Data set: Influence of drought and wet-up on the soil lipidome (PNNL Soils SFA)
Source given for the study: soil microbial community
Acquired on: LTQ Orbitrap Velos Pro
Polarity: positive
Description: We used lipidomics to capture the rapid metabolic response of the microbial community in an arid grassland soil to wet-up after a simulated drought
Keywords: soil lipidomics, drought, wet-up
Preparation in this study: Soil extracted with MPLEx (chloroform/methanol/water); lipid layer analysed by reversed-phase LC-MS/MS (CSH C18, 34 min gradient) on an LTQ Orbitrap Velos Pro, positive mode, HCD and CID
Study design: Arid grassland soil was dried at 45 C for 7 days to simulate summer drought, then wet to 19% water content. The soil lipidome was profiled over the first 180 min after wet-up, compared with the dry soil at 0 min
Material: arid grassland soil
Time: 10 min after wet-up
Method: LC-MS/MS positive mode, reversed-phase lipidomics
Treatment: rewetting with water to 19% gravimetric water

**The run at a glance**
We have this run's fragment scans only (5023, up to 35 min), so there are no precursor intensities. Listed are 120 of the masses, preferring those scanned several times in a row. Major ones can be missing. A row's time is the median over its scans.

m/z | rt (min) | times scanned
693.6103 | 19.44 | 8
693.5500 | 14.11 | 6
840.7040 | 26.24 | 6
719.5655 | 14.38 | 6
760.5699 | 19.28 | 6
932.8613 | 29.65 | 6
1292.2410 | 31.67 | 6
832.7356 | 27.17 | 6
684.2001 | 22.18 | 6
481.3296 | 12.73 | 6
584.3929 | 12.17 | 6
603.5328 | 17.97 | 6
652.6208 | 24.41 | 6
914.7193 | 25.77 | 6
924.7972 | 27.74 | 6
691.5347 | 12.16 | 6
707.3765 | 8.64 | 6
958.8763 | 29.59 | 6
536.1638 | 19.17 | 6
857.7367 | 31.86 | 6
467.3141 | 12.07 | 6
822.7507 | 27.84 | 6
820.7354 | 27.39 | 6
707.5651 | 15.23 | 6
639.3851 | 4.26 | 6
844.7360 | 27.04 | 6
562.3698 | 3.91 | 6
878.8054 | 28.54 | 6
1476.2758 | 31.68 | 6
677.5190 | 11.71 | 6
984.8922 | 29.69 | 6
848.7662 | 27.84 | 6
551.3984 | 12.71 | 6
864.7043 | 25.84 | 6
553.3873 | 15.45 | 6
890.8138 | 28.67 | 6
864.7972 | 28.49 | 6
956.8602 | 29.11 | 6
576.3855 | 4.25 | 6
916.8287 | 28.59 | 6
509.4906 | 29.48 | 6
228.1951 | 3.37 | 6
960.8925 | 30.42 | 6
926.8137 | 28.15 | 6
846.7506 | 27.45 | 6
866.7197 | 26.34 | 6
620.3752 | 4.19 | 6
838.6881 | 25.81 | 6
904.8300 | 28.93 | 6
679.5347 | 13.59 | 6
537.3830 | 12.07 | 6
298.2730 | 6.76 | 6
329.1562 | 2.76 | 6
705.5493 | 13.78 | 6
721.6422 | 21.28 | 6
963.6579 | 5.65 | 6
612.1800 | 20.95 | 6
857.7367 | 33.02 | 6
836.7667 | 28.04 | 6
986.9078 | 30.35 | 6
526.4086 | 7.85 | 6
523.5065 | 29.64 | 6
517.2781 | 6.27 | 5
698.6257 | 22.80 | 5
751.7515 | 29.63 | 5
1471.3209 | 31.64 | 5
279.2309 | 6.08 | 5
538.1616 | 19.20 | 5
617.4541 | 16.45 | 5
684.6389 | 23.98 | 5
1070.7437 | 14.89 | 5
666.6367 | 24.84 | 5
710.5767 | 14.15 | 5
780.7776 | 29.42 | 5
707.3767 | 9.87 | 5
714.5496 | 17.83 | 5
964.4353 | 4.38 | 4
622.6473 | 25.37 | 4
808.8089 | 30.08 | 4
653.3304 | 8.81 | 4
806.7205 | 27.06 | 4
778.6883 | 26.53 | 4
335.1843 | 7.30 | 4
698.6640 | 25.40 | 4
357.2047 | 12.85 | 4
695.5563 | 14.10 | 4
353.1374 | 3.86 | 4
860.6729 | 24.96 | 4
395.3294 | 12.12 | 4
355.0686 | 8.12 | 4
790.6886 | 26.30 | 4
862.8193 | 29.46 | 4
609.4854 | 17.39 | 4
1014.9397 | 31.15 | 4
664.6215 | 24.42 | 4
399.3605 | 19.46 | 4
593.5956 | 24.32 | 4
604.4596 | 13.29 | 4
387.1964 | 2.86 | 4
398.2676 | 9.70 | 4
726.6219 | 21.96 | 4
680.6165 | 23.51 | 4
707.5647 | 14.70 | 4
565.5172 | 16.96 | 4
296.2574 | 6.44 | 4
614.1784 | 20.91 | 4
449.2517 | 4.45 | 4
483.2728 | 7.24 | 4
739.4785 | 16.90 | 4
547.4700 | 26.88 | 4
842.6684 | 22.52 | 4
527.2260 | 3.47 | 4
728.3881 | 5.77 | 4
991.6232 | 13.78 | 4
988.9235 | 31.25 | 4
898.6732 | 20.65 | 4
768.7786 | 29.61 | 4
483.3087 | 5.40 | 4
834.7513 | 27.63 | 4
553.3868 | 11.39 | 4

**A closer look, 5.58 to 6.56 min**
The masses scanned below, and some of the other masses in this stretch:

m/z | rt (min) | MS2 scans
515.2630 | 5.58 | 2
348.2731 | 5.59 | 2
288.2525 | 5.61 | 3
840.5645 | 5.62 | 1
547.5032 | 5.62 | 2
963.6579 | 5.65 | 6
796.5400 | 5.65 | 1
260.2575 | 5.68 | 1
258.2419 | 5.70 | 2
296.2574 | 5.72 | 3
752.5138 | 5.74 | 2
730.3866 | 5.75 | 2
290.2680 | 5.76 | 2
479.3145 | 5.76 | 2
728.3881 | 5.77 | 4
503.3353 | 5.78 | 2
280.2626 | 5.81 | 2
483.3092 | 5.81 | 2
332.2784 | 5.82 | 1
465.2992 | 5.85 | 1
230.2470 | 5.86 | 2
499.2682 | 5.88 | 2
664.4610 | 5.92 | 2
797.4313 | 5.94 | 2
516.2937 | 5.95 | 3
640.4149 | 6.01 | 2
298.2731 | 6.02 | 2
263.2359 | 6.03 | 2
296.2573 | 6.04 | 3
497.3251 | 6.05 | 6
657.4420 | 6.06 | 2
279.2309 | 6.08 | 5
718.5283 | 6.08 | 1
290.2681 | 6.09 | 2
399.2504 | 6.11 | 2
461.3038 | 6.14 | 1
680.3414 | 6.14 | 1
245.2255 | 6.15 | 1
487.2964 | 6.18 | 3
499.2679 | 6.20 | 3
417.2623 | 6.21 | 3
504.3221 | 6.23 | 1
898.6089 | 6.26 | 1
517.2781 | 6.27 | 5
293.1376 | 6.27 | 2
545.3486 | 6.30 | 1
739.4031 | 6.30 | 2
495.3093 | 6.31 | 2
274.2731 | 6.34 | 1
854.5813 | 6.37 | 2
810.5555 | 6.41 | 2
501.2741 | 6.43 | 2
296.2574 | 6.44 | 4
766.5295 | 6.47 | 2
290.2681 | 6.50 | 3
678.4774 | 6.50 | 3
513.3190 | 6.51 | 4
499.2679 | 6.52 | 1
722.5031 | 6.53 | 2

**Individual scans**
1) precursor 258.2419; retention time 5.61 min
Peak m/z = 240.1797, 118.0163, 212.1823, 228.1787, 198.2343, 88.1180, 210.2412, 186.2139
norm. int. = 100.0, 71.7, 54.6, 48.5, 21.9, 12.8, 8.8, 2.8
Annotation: Ion formula probably C15H32NO2+. Much of the strong signal is not assigned to this ion.

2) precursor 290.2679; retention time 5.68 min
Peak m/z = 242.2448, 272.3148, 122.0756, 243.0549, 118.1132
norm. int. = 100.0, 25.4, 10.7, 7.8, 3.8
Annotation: Ion formula probably C16H36NO3+. Much of the strong signal is not assigned to this ion.

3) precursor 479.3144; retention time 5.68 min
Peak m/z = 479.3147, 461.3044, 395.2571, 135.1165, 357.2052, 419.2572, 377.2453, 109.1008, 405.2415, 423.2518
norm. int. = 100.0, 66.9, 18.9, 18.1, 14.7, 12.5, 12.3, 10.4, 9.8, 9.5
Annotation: Ion formula C31H43O4+; adduct and structure open. Another ion of the same compound would help confirm this.
Annotated peaks: 109.1008: C8H13+; 135.1165: C10H15+; 357.2052: C22H29O4+; 377.2453: C26H33O2+; 395.2571: C26H35O3+ (loss of C5H8O); 405.2415: C27H33O3+ (loss of C4H10O); 419.2572: C28H35O3+ (loss of C3H8O); 423.2518: C27H35O4+ (loss of C4H8); 461.3044: C31H41O3+ (loss of H2O); 479.3147: C31H43O4+ precursor

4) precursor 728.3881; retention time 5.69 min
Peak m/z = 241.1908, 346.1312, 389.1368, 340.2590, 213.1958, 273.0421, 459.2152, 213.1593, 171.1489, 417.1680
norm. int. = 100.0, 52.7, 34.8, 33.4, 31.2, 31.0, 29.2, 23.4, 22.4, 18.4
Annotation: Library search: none. No formula scored well. By mass alone: 171.1489 C9H19N2O+.

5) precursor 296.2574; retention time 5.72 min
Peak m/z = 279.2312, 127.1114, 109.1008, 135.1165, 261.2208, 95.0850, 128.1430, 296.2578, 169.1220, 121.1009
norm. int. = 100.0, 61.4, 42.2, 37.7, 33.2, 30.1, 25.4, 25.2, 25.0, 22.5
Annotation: Ion formula C18H34NO2+; adduct and structure open.
Annotated peaks: 95.0850: C7H11+; 109.1008: C8H13+; 121.1009: C9H13+; 127.1114: C8H15O+; 128.1430: C8H18N+; 135.1165: C10H15+; 169.1220: C10H17O2+; 261.2208: C18H29O+ (loss of H2O + NH3); 279.2312: C18H31O2+ (loss of NH3); 296.2578: C18H34NO2+ precursor

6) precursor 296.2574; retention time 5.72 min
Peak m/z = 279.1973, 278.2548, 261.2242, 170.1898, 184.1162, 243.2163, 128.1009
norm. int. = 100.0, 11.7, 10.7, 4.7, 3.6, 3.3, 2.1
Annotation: Ion formula C18H34NO2+; adduct and structure open. A better scan would help confirm this. Much of the strong signal is not assigned to this ion.

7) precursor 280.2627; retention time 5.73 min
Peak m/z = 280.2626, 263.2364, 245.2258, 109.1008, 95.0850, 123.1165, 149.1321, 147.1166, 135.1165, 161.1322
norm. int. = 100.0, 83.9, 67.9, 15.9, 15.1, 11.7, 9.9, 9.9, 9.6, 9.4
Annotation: Ion formula C18H34NO+; adduct and structure open.
Annotated peaks: 95.0850: C7H11+; 109.1008: C8H13+; 123.1165: C9H15+; 135.1165: C10H15+; 147.1166: C11H15+; 149.1321: C11H17+; 245.2258: C18H29+ (loss of H2O + NH3); 263.2364: C18H31O+ (loss of NH3); 280.2626: C18H34NO+ precursor

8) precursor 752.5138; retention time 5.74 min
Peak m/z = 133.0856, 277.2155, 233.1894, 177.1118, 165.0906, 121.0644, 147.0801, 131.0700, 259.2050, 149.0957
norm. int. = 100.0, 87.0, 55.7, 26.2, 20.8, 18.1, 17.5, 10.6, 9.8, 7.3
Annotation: Tentatively CC(C)(C)CC(C)(C)c1ccc(OCCOCCOCCOCCOCCOCCOCCOCCOCCOCCOCCOCCO)cc1 or a related isomer (C38H70O13, [M+NH4]+).
Annotated peaks: 121.0644: C8H9O+; 131.0700: C6H11O3+; 133.0856: C6H13O3+; 147.0801: C10H11O+; 149.0957: C10H13O+; 165.0906: C10H13O2+; 177.1118: C8H17O4+; 233.1894: C16H25O+; 259.2050: C18H27O+; 277.2155: C18H29O2+
Structure candidates for C38H70O13 [M+NH4]+, most likely first: CC(C)(C)CC(C)(C)c1ccc(OCCOCCOCCOCCOCCOCCOCCOCCOCCOCCOCCOCCO)cc1 (0.42); CCCCCCCCc1ccc(OCCOCCOCCOCCOCCOCCOCCOCCOCCOCCOCCOCCO)cc1 (0.17); none of these (0.41)

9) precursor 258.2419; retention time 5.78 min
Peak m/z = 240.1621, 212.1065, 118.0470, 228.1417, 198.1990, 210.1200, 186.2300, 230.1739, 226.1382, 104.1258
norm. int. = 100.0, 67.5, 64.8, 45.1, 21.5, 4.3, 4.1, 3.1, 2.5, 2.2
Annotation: Ion formula probably C15H32NO2+. Much of the strong signal is not assigned to this ion.

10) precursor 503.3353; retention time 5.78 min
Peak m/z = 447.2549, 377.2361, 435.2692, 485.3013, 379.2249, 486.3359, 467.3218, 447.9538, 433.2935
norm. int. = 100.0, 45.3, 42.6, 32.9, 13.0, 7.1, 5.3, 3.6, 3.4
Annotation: Ion formula C30H47O6+; adduct and structure open. A better scan would help confirm this. Much of the strong signal is not assigned to this ion.

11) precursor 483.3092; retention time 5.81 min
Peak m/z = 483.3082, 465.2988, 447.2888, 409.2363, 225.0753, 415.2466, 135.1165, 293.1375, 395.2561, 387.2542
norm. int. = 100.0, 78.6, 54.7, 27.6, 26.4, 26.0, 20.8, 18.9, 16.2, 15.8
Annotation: Ion formula C30H43O5+; adduct and structure open.
Annotated peaks: 135.1165: C10H15+; 225.0753: C11H13O5+; 293.1375: C16H21O5+; 395.2561: C26H35O3+ (loss of C4H8O2); 409.2363: C26H33O4+ (loss of C4H10O); 415.2466: C25H35O5+ (loss of C5H8); 447.2888: C30H39O3+ (loss of 2 H2O); 465.2988: C30H41O4+ (loss of H2O); 483.3082: C30H43O5+ precursor

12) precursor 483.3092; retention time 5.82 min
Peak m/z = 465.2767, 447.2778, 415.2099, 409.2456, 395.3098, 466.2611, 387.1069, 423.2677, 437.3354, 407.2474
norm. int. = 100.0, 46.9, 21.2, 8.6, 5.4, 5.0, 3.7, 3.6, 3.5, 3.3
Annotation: Ion formula C30H43O5+; adduct and structure open. A better scan would help confirm this. Much of the strong signal is not assigned to this ion.

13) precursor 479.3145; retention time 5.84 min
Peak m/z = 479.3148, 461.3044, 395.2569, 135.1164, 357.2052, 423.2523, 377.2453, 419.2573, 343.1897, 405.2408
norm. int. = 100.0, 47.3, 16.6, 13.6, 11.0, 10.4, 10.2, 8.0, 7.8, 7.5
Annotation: Ion formula probably C31H43O4+. Another ion of the same compound would help confirm this.
Annotated peaks: 135.1164: C10H15+; 343.1897: C21H27O4+; 357.2052: C22H29O4+; 377.2453: C26H33O2+; 395.2569: C26H35O3+ (loss of C5H8O); 405.2408: C27H33O3+ (loss of C4H10O); 419.2573: C28H35O3+ (loss of C3H8O); 423.2523: C27H35O4+ (loss of C4H8); 461.3044: C31H41O3+ (loss of H2O); 479.3148: C31H43O4+ precursor

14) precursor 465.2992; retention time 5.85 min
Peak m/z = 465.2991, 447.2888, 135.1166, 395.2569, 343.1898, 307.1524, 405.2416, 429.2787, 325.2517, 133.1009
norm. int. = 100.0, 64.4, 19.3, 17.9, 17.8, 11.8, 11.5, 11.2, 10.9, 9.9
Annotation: Ion formula C30H41O4+; adduct and structure open.
Annotated peaks: 133.1009: C10H13+; 135.1166: C10H15+; 325.2517: C23H33O+; 343.1898: C21H27O4+; 395.2569: C26H35O3+ (loss of C4H6O); 405.2416: C27H33O3+ (loss of C3H8O); 429.2787: C30H37O2+ (loss of 2 H2O); 447.2888: C30H39O3+ (loss of H2O); 465.2991: C30H41O4+ precursor

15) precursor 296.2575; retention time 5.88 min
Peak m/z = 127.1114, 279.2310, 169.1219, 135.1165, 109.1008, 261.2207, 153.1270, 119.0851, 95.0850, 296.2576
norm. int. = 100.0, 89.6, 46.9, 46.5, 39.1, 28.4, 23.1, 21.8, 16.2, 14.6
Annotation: Ion formula C18H34NO2+; adduct and structure open.
Annotated peaks: 95.0850: C7H11+; 109.1008: C8H13+; 119.0851: C9H11+; 127.1114: C8H15O+; 135.1165: C10H15+; 153.1270: C10H17O+; 169.1219: C10H17O2+; 261.2207: C18H29O+ (loss of H2O + NH3); 279.2310: C18H31O2+ (loss of NH3); 296.2576: C18H34NO2+ precursor

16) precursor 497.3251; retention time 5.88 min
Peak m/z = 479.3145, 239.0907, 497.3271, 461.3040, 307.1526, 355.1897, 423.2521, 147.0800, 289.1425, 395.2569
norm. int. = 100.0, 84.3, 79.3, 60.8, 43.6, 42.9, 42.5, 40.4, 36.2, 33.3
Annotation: Ion formula C31H45O5+; adduct and structure open.
Annotated peaks: 147.0800: C10H11O+; 239.0907: C12H15O5+; 289.1425: C17H21O4+; 307.1526: C17H23O5+; 355.1897: C22H27O4+; 395.2569: C26H35O3+; 423.2521: C27H35O4+ (loss of C4H10O); 461.3040: C31H41O3+ (loss of 2 H2O); 479.3145: C31H43O4+ (loss of H2O); 497.3271: C31H45O5+ precursor

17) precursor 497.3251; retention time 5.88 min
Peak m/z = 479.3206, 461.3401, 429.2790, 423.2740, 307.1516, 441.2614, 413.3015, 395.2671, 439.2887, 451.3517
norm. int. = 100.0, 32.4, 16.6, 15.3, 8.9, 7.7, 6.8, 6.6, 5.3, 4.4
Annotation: Ion formula C31H45O5+; adduct and structure open. A better scan would help confirm this.

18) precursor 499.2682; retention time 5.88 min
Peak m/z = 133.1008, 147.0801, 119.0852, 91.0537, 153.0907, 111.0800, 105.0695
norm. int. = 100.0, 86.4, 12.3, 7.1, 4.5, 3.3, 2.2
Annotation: Ion formula probably C29H39O7+.
Annotated peaks: 91.0537: C7H7+; 119.0852: C9H11+; 133.1008: C10H13+; 147.0801: C10H11O+; 153.0907: C9H13O2+

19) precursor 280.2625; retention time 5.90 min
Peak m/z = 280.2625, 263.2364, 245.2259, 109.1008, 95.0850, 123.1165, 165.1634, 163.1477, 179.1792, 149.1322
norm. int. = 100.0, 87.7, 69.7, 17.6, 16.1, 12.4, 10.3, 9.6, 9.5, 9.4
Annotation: Ion formula C18H34NO+; adduct and structure open.
Annotated peaks: 95.0850: C7H11+; 109.1008: C8H13+; 123.1165: C9H15+; 149.1322: C11H17+; 163.1477: C12H19+; 165.1634: C12H21+; 179.1792: C13H23+; 245.2259: C18H29+ (loss of H2O + NH3); 263.2364: C18H31O+ (loss of NH3); 280.2625: C18H34NO+ precursor

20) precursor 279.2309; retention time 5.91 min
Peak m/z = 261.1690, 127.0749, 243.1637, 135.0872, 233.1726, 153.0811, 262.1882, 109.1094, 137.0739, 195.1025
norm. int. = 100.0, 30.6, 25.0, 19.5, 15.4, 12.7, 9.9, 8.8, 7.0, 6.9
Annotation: Ion formula probably C18H31O2+. Much of the strong signal is not assigned to this ion.

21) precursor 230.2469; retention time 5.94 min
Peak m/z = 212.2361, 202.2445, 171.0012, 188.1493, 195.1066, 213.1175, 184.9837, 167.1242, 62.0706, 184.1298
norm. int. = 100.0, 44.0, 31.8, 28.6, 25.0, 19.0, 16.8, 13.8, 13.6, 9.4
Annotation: Ion formula C14H32NO+; adduct and structure open. Much of the strong signal is not assigned to this ion.

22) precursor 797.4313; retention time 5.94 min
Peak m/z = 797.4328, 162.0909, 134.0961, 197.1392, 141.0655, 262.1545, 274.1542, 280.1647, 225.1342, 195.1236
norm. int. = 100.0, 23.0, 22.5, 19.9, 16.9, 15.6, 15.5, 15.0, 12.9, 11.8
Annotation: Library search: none. No formula scored well. By mass alone: 141.0655 C6H9N2O2+, 134.0961 C9H12N+.

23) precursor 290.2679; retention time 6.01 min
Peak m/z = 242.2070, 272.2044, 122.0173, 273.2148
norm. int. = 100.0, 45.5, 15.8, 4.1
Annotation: Ion formula probably C16H36NO3+. A better scan would help confirm this. Much of the strong signal is not assigned to this ion.

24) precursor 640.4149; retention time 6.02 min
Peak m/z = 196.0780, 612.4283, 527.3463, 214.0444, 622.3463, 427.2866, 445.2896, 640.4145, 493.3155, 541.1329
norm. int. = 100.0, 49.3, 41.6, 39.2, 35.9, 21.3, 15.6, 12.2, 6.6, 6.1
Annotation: Ion formula C33H58N3O9+; adduct and structure open. A better scan would help confirm this.

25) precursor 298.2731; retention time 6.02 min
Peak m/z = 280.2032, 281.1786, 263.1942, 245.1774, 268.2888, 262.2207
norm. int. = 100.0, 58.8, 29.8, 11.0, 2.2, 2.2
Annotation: Ion formula probably C18H36NO2+. Much of the strong signal is not assigned to this ion.

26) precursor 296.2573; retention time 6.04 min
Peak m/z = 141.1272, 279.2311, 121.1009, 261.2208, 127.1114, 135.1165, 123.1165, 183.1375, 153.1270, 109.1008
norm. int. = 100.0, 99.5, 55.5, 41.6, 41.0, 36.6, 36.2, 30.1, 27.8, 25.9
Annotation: Ion formula C18H34NO2+; adduct and structure open. A better scan would help confirm this.
Annotated peaks: 109.1008: C8H13+; 121.1009: C9H13+; 123.1165: C9H15+; 127.1114: C8H15O+; 135.1165: C10H15+; 141.1272: C9H17O+; 153.1270: C10H17O+; 183.1375: C11H19O2+; 261.2208: C18H29O+ (loss of H2O + NH3); 279.2311: C18H31O2+ (loss of NH3)

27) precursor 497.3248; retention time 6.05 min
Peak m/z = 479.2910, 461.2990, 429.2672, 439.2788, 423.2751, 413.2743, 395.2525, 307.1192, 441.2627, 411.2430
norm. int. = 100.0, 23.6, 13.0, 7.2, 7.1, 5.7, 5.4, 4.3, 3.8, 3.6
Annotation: Ion formula C31H45O5+; adduct and structure open. A better scan would help confirm this. Much of the strong signal is not assigned to this ion.

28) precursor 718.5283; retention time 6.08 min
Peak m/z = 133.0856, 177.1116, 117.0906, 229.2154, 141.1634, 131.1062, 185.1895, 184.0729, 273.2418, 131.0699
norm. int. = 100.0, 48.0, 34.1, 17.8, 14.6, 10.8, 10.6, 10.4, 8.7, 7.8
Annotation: Tentatively CCCCCCCCCCCOCCOCCOCCOCCOCCOCCOCCOCCOCCOCCOCCOCCO or a related isomer (C35H72O13, [M+NH4]+). Likely class: Organooxygen compounds.
Annotated peaks: 117.0906: C6H13O2+; 131.0699: C6H11O3+; 131.1062: C7H15O2+; 133.0856: C6H13O3+; 141.1634: C10H21+; 177.1116: C8H17O4+; 185.1895: C12H25O+; 229.2154: C14H29O2+; 273.2418: C16H33O3+

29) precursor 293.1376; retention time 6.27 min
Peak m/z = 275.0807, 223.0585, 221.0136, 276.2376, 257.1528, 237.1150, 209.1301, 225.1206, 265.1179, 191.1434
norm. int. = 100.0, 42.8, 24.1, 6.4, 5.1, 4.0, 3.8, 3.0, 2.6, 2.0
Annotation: Ion formula C16H21O5+; adduct and structure open. A better scan would help confirm this. Much of the strong signal is not assigned to this ion.

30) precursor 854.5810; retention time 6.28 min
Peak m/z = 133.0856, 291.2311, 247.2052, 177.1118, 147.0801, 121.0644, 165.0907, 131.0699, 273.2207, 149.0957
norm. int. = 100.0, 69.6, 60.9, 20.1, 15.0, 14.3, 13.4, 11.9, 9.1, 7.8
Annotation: Tentatively CCCCCCCCCc1ccc(OCCOCCOCCOCCOCCOCCOCCOCCOCCOCCOCCOCCOCCOCCO)cc1 or a related isomer (C43H80O15, [M+NH4]+). Likely class: Phenol ethers.
Annotated peaks: 121.0644: C8H9O+; 131.0699: C6H11O3+; 133.0856: C6H13O3+; 147.0801: C10H11O+; 149.0957: C10H13O+; 165.0907: C10H13O2+; 177.1118: C8H17O4+; 247.2052: C17H27O+; 273.2207: C19H29O+; 291.2311: C19H31O2+
Structure candidates for C43H80O15 [M+NH4]+, most likely first: CCCCCCCCCc1ccc(OCCOCCOCCOCCOCCOCCOCCOCCOCCOCCOCCOCCOCCOCCO)cc1 (0.23); CCC(C)CCC(CC)c1ccc(OCCOCCOCCOCCOCCOCCOCCOCCOCCOCCOCCOCCOCCOCCO)cc1 (0.04); CCCCCCC(C)(C)c1ccc(OCCOCCOCCOCCOCCOCCOCCOCCOCCOCCOCCOCCOCCOCCO)cc1 (0.03); none of these (0.70)

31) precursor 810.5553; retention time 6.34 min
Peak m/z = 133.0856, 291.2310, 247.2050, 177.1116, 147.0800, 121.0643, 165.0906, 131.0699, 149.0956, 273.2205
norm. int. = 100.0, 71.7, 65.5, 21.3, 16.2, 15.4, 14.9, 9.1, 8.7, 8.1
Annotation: Tentatively CCCCCCCCCc1ccc(OCCOCCOCCOCCOCCOCCOCCOCCOCCOCCOCCOCCOCCO)cc1 or a related isomer (C41H76O14, [M+NH4]+). Likely class: Phenol ethers.
Annotated peaks: 121.0643: C8H9O+; 131.0699: C6H11O3+; 133.0856: C6H13O3+; 147.0800: C10H11O+; 149.0956: C10H13O+; 165.0906: C10H13O2+; 177.1116: C8H17O4+; 247.2050: C17H27O+; 273.2205: C19H29O+; 291.2310: C19H31O2+
Structure candidates for C41H76O14 [M+NH4]+, most likely first: CCCCCCCCCc1ccc(OCCOCCOCCOCCOCCOCCOCCOCCOCCOCCOCCOCCOCCO)cc1 (0.38); CCC(C)CCC(CC)c1ccc(OCCOCCOCCOCCOCCOCCOCCOCCOCCOCCOCCOCCOCCO)cc1 (0.06); CCCCCCC(C)(C)c1ccc(OCCOCCOCCOCCOCCOCCOCCOCCOCCOCCOCCOCCOCCO)cc1 (0.05); CCCCCC(C)(CC)c1ccc(OCCOCCOCCOCCOCCOCCOCCOCCOCCOCCOCCOCCOCCO)cc1 (0.04); none of these (0.47)

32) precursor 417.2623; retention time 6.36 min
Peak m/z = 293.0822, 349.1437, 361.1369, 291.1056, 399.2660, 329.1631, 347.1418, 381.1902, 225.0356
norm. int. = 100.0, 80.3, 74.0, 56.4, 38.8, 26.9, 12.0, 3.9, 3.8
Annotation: Ion formula C25H37O5+; adduct and structure open. A better scan would help confirm this. Much of the strong signal is not assigned to this ion.

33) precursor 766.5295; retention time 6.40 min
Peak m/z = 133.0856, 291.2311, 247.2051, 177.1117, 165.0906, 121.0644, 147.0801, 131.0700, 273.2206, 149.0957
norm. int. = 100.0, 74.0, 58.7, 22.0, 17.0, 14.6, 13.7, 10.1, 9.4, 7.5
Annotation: Tentatively CCCCCCCCCc1ccc(OCCOCCOCCOCCOCCOCCOCCOCCOCCOCCOCCOCCO)cc1 or a related isomer (C39H72O13, [M+NH4]+). Likely class: Phenol ethers.
Annotated peaks: 121.0644: C8H9O+; 131.0700: C6H11O3+; 133.0856: C6H13O3+; 147.0801: C10H11O+; 149.0957: C10H13O+; 165.0906: C10H13O2+; 177.1117: C8H17O4+; 247.2051: C17H27O+; 273.2206: C19H29O+; 291.2311: C19H31O2+
Structure candidates for C39H72O13 [M+NH4]+, most likely first: CCCCCCCCCc1ccc(OCCOCCOCCOCCOCCOCCOCCOCCOCCOCCOCCOCCO)cc1 (0.36); CCC(C)CCC(CC)c1ccc(OCCOCCOCCOCCOCCOCCOCCOCCOCCOCCOCCOCCO)cc1 (0.04); CCCCCCC(C)(C)c1ccc(OCCOCCOCCOCCOCCOCCOCCOCCOCCOCCOCCOCCO)cc1 (0.03); none of these (0.57)

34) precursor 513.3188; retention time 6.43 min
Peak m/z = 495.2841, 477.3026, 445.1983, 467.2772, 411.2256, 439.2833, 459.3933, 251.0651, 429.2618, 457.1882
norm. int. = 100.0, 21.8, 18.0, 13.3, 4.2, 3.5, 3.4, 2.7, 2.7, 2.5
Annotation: Ion formula C31H45O6+; adduct and structure open. A better scan would help confirm this. Much of the strong signal is not assigned to this ion.

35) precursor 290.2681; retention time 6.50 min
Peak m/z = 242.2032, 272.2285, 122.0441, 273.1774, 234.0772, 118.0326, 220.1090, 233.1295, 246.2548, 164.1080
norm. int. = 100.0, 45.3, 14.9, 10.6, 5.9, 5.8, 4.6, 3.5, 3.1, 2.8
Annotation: Ion formula C16H36NO3+; adduct and structure open. A better scan would help confirm this. Much of the strong signal is not assigned to this ion.

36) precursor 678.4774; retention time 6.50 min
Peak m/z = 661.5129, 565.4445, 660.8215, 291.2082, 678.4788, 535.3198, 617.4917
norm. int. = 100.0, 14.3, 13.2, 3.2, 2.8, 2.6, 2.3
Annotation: Ion formula C35H68NO11+; adduct and structure open. A better scan would help confirm this. Much of the strong signal is not assigned to this ion.

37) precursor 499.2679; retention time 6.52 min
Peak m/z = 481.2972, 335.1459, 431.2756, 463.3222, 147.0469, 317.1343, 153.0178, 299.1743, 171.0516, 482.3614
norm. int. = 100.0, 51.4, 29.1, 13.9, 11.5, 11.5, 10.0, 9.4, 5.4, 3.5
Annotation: Ion formula probably C29H39O7+. A better scan would help confirm this. Much of the strong signal is not assigned to this ion.

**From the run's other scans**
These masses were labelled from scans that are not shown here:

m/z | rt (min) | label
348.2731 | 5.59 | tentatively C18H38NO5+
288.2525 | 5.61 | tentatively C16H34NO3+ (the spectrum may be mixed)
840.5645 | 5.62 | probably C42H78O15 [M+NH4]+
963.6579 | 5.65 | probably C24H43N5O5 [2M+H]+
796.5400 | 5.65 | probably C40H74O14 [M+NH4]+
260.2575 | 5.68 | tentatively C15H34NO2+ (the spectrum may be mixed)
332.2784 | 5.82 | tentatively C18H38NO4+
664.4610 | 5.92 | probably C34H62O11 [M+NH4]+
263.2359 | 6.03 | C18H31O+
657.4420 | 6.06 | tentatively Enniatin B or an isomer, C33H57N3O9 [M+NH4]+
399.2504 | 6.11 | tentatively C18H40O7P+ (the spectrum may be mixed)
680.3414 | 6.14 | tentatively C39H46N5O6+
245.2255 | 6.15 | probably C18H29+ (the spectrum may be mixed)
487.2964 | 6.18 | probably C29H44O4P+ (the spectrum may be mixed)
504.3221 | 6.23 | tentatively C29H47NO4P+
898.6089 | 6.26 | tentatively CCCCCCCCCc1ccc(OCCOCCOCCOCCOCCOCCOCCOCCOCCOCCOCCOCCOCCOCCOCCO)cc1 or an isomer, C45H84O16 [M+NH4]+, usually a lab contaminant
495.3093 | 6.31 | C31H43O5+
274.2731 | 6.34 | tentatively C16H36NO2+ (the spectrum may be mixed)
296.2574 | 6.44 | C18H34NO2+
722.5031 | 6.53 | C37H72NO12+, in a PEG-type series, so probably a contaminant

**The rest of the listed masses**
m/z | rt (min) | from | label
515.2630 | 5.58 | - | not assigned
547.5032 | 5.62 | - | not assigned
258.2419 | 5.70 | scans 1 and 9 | tentatively C15H32NO2+ (the spectrum may be mixed)
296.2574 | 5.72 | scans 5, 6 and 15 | C18H34NO2+
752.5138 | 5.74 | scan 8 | tentatively CC(C)(C)CC(C)(C)c1ccc(OCCOCCOCCOCCOCCOCCOCCOCCOCCOCCOCCOCCO)cc1 or an isomer, C38H70O13 [M+NH4]+, usually a lab contaminant
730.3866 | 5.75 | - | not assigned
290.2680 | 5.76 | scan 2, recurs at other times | tentatively C16H36NO3+ (the spectrum may be mixed) (perhaps background, or a peak's tail)
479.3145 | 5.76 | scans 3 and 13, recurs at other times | probably C31H43O4+ (perhaps background, or a peak's tail)
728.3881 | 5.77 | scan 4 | not assigned
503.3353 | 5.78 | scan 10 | probably C30H47O6+ (the spectrum may be mixed)
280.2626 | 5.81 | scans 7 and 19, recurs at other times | C18H34NO+ (perhaps background, or a peak's tail)
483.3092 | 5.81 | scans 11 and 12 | C30H43O5+
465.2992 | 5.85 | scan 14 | C30H41O4+
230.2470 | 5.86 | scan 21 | probably C14H32NO+ (the spectrum may be mixed)
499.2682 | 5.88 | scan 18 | tentatively C29H39O7+
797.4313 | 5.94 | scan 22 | not assigned
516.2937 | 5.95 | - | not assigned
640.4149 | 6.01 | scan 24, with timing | probably [M+H]+ of the molecule that gives 657.4420 (tentatively Enniatin B or an isomer)
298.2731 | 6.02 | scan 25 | tentatively C18H36NO2+ (the spectrum may be mixed)
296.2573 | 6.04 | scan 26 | probably C18H34NO2+
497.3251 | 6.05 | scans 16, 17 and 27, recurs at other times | C31H45O5+ (perhaps background, or a peak's tail)
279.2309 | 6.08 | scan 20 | tentatively C18H31O2+ (the spectrum may be mixed)
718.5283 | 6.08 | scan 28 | tentatively CCCCCCCCCCCOCCOCCOCCOCCOCCOCCOCCOCCOCCOCCOCCOCCO or an isomer, C35H72O13 [M+NH4]+, usually a lab contaminant
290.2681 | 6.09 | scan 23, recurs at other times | tentatively C16H36NO3+ (the spectrum may be mixed) (perhaps background, or a peak's tail)
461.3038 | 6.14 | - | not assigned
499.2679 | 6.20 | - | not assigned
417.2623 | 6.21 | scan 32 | probably C25H37O5+ (the spectrum may be mixed)
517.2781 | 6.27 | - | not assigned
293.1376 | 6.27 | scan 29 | probably C16H21O5+ (the spectrum may be mixed)
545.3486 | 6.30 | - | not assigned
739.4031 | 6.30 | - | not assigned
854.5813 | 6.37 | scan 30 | tentatively CCCCCCCCCc1ccc(OCCOCCOCCOCCOCCOCCOCCOCCOCCOCCOCCOCCOCCOCCO)cc1 or an isomer, C43H80O15 [M+NH4]+, usually a lab contaminant
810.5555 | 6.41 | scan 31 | tentatively CCCCCCCCCc1ccc(OCCOCCOCCOCCOCCOCCOCCOCCOCCOCCOCCOCCOCCO)cc1 or an isomer, C41H76O14 [M+NH4]+, usually a lab contaminant
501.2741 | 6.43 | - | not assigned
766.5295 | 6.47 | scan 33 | tentatively CCCCCCCCCc1ccc(OCCOCCOCCOCCOCCOCCOCCOCCOCCOCCOCCOCCO)cc1 or an isomer, C39H72O13 [M+NH4]+, usually a lab contaminant
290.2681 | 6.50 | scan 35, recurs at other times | probably C16H36NO3+ (the spectrum may be mixed) (perhaps background, or a peak's tail)
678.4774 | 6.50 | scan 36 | probably C35H68NO11+ (the spectrum may be mixed), in a PEG-type series, so probably a contaminant
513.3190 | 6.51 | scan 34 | probably C31H45O6+ (the spectrum may be mixed)
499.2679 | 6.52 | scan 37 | tentatively C29H39O7+ (the spectrum may be mixed)

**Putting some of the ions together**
- At 6.06 min, 2 masses probably come from one molecule, tentatively Enniatin B or an isomer (C33H57N3O9): 657.4420 [M+NH4]+ and 640.4149 [M+H]+.